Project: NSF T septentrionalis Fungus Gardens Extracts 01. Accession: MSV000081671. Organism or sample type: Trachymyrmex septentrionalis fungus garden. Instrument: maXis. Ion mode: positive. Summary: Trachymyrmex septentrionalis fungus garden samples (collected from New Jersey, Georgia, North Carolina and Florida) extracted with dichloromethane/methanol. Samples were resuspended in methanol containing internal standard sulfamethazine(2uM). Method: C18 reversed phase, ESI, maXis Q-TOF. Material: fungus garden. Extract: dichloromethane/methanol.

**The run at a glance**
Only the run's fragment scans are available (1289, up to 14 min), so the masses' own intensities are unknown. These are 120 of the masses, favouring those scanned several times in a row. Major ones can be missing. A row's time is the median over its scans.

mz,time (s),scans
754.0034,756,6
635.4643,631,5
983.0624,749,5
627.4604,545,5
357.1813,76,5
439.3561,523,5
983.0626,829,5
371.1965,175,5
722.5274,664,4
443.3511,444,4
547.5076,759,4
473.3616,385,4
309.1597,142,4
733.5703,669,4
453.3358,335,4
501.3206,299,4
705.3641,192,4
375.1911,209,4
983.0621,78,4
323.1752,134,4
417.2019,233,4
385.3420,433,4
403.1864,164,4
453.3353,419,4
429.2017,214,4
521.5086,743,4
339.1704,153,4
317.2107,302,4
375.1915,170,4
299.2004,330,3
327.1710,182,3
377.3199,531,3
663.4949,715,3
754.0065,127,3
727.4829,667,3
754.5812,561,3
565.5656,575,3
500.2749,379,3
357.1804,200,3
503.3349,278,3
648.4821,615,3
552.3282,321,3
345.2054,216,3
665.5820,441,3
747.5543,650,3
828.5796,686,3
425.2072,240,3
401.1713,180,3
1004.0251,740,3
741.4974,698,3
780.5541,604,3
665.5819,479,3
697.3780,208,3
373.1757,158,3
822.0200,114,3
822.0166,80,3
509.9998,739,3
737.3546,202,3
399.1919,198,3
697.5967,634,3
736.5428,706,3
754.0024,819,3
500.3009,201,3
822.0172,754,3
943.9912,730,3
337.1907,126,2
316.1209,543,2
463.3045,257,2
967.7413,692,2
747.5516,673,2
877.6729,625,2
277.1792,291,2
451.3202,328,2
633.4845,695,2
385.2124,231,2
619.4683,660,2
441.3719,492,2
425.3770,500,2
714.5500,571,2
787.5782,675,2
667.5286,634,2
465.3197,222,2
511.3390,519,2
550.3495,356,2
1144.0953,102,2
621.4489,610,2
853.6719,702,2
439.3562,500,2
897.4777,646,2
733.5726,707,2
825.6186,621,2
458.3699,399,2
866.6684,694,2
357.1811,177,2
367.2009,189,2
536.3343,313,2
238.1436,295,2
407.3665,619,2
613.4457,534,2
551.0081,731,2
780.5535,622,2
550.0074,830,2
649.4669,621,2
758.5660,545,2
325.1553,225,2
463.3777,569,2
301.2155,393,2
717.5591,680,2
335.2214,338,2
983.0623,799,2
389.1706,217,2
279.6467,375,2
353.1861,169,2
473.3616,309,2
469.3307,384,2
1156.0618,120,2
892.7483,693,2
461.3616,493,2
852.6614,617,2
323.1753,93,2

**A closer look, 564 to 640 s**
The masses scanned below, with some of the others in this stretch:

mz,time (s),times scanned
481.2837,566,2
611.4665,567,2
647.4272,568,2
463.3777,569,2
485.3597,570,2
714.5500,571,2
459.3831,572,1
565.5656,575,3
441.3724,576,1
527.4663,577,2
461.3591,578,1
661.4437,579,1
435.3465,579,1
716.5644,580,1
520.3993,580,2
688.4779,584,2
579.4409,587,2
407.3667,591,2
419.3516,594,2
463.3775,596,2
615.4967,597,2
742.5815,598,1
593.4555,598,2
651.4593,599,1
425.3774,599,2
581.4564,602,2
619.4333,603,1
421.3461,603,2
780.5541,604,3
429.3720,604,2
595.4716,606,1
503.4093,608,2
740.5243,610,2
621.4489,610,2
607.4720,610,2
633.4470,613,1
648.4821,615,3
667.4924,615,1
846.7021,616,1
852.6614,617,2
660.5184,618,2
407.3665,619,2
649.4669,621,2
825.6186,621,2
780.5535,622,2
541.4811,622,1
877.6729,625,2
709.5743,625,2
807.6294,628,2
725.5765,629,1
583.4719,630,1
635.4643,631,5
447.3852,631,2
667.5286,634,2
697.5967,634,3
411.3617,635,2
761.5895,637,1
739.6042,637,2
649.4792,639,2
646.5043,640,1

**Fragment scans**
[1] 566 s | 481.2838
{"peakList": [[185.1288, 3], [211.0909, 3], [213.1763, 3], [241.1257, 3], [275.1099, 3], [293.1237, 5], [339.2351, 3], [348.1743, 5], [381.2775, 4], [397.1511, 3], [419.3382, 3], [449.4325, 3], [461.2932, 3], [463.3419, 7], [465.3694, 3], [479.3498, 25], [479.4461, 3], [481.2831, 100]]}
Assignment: Best ion formula, uncertain: C28H43NaO3P+. Another ion of the same compound would help confirm this.

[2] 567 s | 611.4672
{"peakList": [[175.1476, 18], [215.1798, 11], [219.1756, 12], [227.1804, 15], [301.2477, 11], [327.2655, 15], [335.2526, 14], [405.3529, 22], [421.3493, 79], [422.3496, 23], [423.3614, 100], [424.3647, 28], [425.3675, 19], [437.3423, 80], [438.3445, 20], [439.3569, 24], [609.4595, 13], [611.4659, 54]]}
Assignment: Best ion formula, uncertain: C39H63O5+. This scan alone may not settle the call.

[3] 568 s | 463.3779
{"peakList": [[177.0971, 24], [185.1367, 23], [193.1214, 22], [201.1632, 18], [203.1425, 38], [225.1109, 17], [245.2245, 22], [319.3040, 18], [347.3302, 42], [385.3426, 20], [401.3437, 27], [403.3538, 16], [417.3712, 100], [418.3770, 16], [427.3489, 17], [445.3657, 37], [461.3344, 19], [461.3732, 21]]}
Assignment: The ion is C29H51O4+.

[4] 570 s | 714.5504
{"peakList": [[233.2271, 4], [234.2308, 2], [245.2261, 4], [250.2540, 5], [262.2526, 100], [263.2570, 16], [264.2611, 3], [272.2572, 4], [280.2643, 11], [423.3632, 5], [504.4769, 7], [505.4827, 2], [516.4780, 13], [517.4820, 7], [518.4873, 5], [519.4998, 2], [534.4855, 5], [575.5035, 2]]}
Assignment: A weak lead: HexCer 34:2;O3, C40H75NO9, [M+H]+.

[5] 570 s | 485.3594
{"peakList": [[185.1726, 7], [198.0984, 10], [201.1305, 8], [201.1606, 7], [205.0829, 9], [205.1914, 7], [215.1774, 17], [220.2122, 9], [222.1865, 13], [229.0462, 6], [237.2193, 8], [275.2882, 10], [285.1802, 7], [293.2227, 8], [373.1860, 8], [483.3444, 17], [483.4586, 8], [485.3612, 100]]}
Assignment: Best ion formula, uncertain: C29H50NaO4+. Another ion of the same compound would help confirm this.

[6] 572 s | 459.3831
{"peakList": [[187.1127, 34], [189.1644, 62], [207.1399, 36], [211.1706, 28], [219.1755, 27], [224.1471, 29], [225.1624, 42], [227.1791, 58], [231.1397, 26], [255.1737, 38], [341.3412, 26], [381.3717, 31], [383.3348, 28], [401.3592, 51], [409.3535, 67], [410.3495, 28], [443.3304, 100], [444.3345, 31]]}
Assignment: Best ion formula, uncertain: C30H51O3+. Much of the strong signal is not assigned to this ion.

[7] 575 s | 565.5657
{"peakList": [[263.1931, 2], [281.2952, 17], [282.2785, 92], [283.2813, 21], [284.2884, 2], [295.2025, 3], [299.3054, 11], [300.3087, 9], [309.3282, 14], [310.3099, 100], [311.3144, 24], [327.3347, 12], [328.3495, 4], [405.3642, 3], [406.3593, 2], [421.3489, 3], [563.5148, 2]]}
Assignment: Likely N-[2-(hexadecanoylamino)ethyl]octadecanamide, CCCCCCCCCCCCCCCCCC(=O)NCCNC(=O)CCCCCCCCCCCCCCC or a close isomer (C36H72N2O2, [M+H]+). This scan alone may not settle the call.

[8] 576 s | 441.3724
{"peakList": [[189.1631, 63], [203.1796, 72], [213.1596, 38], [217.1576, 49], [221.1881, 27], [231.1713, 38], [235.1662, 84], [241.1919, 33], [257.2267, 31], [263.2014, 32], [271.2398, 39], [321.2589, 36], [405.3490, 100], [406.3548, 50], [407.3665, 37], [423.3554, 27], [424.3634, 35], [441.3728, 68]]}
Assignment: The ion is C30H49O2+.

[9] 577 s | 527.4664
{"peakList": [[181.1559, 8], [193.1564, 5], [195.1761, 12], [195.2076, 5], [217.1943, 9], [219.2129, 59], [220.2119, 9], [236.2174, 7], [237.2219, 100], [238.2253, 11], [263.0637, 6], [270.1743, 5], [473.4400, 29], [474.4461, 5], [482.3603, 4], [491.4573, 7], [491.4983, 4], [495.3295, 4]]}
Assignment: The ion is C32H63O5+.

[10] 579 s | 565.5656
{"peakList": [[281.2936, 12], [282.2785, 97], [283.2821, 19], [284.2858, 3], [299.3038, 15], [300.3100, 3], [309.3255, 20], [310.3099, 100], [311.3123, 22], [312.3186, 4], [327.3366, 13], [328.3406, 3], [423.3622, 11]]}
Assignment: Likely N-[2-(hexadecanoylamino)ethyl]octadecanamide, CCCCCCCCCCCCCCCCCC(=O)NCCNC(=O)CCCCCCCCCCCCCCC or a close isomer (C36H72N2O2, [M+H]+). Class: Fatty Acyls.

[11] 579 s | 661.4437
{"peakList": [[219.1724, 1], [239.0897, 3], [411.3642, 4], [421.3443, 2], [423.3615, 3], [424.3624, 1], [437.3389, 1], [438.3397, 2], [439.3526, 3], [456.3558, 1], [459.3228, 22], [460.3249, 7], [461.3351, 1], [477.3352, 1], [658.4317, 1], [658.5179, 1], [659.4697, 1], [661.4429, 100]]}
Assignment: Best ion formula, uncertain: C40H62NaO6+.
Structure candidates for C40H62O6 [M+Na]+, most likely first: CC(C)C1=C2C3CCC4C5(C)CCC(OC(=O)CC(C)(C)C(=O)OC(C)(C)C)C(C)(C)C5CCC4(C)C3(C)CCC2(C=O)CC1=O, p=0.13; CC(C)C1=C2C(CC1=O)C(C=O)CC1(C)C2CCC2C3(C)CCC(OC(=O)CC(C)(C)C(=O)OC(C)(C)C)C(C)(C)C3CCC21C, p=0.04; CC(C)C1=C2C(CCC3(C)C2CCC2C4(C)CCC(OC(=O)CC(C)(C)C(=O)OC(C)(C)C)C(C)(C)C4CCC23C)C(C=O)C1=O, p=0.04; other, p=0.79

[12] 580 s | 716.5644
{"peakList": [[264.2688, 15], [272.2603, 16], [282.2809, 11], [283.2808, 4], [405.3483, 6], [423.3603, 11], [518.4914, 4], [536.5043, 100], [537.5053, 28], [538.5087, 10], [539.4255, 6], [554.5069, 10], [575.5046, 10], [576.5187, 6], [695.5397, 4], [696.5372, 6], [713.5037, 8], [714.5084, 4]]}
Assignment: Ion C40H78NO9+, likely [M+H]+ of C40H77NO9; structure open.

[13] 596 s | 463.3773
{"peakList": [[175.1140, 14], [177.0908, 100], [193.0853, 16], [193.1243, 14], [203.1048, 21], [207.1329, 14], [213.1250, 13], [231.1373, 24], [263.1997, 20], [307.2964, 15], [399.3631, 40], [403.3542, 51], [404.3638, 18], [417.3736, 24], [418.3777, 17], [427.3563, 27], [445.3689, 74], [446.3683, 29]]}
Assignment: The ion is C29H51O4+.
Structure candidates for C29H50O4 [M+H]+, most likely first: Alpha-Tocospiro A, CC(=O)C1(O)C(C)=C(C)C(=O)C12CCC(C)(CCCC(C)CCCC(C)CCCC(C)C)O2, p=0.19; CC(=O)C12OC(C)(CCCC(C)CCCC(C)CCCC(C)C)CCC1(O)C(=O)C(C)=C2C, p=0.13; other, p=0.68

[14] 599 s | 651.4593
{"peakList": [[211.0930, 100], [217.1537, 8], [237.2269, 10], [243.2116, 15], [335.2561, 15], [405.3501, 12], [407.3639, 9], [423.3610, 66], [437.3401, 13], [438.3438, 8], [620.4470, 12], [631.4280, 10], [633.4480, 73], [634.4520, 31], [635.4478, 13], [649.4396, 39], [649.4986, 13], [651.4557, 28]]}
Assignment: Formula candidates: C36H63N2O8+ 0.28. Precursor loses H2O to 633.4480.

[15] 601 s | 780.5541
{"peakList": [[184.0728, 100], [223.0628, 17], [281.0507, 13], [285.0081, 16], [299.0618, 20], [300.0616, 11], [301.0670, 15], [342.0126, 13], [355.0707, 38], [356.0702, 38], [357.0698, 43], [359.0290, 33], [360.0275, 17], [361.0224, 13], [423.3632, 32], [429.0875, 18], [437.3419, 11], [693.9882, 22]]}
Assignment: PC 36:5, C44H78NO8P, [M+H]+; phosphatidylcholine by its class-specific fragments.

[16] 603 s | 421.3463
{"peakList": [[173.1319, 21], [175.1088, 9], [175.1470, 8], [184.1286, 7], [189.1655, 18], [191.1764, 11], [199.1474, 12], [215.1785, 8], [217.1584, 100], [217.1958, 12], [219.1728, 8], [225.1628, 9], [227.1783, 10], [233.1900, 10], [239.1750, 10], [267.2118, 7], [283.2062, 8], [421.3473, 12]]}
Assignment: The ion is C30H45O+.

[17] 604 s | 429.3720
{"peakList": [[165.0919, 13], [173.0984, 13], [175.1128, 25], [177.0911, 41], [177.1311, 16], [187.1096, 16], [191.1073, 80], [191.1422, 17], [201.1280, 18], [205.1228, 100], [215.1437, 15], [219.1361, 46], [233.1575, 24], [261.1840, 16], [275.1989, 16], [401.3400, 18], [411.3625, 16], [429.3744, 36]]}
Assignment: The ion is C29H49O2+.

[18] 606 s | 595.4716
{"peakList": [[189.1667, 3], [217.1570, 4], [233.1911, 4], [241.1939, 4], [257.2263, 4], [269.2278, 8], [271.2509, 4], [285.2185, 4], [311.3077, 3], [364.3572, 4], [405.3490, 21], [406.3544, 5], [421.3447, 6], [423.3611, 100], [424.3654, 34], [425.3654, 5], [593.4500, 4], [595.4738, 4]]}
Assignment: Best ion formula, uncertain: C39H63O4+.

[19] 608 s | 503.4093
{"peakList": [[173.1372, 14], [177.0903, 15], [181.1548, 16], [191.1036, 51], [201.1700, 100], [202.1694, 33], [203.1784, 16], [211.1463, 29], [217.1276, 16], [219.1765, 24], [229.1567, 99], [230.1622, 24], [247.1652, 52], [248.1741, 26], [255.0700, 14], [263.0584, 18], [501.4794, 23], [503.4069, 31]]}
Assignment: Best ion formula, uncertain: C32H55O4+. Much of the strong signal is not assigned to this ion.

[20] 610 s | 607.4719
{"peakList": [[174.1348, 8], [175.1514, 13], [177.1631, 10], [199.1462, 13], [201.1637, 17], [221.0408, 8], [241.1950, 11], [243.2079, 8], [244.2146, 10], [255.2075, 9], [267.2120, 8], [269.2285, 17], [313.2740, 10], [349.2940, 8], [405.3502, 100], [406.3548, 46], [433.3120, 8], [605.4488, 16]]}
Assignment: The ion is C40H63O4+.

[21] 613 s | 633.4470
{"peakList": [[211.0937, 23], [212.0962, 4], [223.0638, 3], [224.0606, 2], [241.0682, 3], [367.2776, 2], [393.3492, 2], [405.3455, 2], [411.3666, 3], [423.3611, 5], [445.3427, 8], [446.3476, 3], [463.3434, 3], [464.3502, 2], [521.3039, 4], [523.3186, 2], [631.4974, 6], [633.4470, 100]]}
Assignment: Ion C39H62NaO5+, likely [M+Na]+ of C39H62O5; structure open. Another ion of the same compound would help confirm this.

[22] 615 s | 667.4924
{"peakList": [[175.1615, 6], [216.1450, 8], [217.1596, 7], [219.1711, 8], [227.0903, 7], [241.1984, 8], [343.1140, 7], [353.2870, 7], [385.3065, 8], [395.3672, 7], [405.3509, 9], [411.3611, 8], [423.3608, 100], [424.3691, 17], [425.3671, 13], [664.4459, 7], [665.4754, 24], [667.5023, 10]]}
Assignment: Best ion formula, uncertain: C42H67O6+.

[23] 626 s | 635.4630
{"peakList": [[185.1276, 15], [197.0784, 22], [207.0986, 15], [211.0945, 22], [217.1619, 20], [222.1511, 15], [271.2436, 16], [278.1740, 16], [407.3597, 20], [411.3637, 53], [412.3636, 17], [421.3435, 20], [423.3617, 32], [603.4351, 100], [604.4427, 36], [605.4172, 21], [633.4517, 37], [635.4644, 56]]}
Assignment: Best ion formula, uncertain: C39H64NaO5+.

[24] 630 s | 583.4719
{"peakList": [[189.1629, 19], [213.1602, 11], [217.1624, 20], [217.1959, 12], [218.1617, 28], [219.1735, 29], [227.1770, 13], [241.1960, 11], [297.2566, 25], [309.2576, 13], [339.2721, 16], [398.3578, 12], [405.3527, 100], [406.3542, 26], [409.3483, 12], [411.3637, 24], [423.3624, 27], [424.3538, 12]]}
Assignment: The ion is C38H63O4+.

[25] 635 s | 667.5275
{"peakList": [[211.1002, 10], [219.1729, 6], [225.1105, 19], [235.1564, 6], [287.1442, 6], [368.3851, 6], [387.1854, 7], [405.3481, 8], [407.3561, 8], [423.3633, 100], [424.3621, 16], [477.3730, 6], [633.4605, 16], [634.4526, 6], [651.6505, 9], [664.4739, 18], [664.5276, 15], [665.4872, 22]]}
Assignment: Best ion formula, uncertain: C43H71O5+. This scan alone may not settle the call.

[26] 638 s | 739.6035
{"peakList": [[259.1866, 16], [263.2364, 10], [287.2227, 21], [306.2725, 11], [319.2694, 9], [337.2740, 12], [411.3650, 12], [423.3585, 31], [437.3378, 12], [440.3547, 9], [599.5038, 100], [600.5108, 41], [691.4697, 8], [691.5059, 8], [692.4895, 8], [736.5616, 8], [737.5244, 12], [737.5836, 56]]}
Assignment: Best ion formula, uncertain: C42H84NaO8+. The call may need more than this one scan.

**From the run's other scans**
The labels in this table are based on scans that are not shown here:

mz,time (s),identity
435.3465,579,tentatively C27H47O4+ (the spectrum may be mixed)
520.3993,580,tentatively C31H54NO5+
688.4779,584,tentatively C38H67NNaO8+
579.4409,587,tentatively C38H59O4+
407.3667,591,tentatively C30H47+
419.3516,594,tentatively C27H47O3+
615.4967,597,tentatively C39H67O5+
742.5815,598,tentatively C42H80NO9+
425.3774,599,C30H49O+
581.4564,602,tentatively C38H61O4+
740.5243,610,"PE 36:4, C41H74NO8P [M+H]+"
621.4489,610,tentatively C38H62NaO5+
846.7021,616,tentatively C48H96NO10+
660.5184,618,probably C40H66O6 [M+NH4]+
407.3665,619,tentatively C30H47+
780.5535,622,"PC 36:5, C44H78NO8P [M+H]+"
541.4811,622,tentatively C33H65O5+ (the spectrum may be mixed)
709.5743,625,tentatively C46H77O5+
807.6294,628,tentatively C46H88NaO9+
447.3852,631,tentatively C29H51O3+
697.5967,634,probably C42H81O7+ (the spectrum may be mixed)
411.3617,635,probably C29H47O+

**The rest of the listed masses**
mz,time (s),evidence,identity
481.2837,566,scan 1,tentatively C28H43NaO3P+
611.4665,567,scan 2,tentatively C39H63O5+
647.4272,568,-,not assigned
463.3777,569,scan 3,probably C29H51O4+
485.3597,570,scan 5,tentatively C29H50NaO4+
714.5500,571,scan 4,"tentatively HexCer 34:2;O3, C40H75NO9 [M+H]+"
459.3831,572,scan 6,tentatively C30H51O3+ (the spectrum may be mixed)
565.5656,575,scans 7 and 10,"likely N-[2-(hexadecanoylamino)ethyl]octadecanamide or an isomer, C36H72N2O2 [M+H]+, usually a lab contaminant"
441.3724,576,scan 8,probably C30H49O2+
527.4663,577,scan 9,probably C32H63O5+
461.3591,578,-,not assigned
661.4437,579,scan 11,tentatively C40H62NaO6+
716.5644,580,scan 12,probably C40H77NO9 [M+H]+
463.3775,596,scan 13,C29H51O4+
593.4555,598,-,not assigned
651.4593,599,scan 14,not assigned
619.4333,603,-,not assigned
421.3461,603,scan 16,C30H45O+
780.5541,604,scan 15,"PC 36:5, C44H78NO8P [M+H]+"
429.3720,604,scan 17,C29H49O2+
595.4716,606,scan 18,tentatively C39H63O4+
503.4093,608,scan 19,tentatively C32H55O4+ (the spectrum may be mixed)
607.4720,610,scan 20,C40H63O4+
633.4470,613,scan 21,probably C39H62O5 [M+Na]+
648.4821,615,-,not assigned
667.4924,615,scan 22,tentatively C42H67O6+
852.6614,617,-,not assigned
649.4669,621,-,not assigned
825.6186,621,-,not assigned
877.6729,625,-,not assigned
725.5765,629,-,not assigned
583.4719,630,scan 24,C38H63O4+
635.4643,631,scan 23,tentatively C39H64NaO5+
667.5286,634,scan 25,tentatively C43H71O5+
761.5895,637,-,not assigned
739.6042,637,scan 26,tentatively C42H84NaO8+
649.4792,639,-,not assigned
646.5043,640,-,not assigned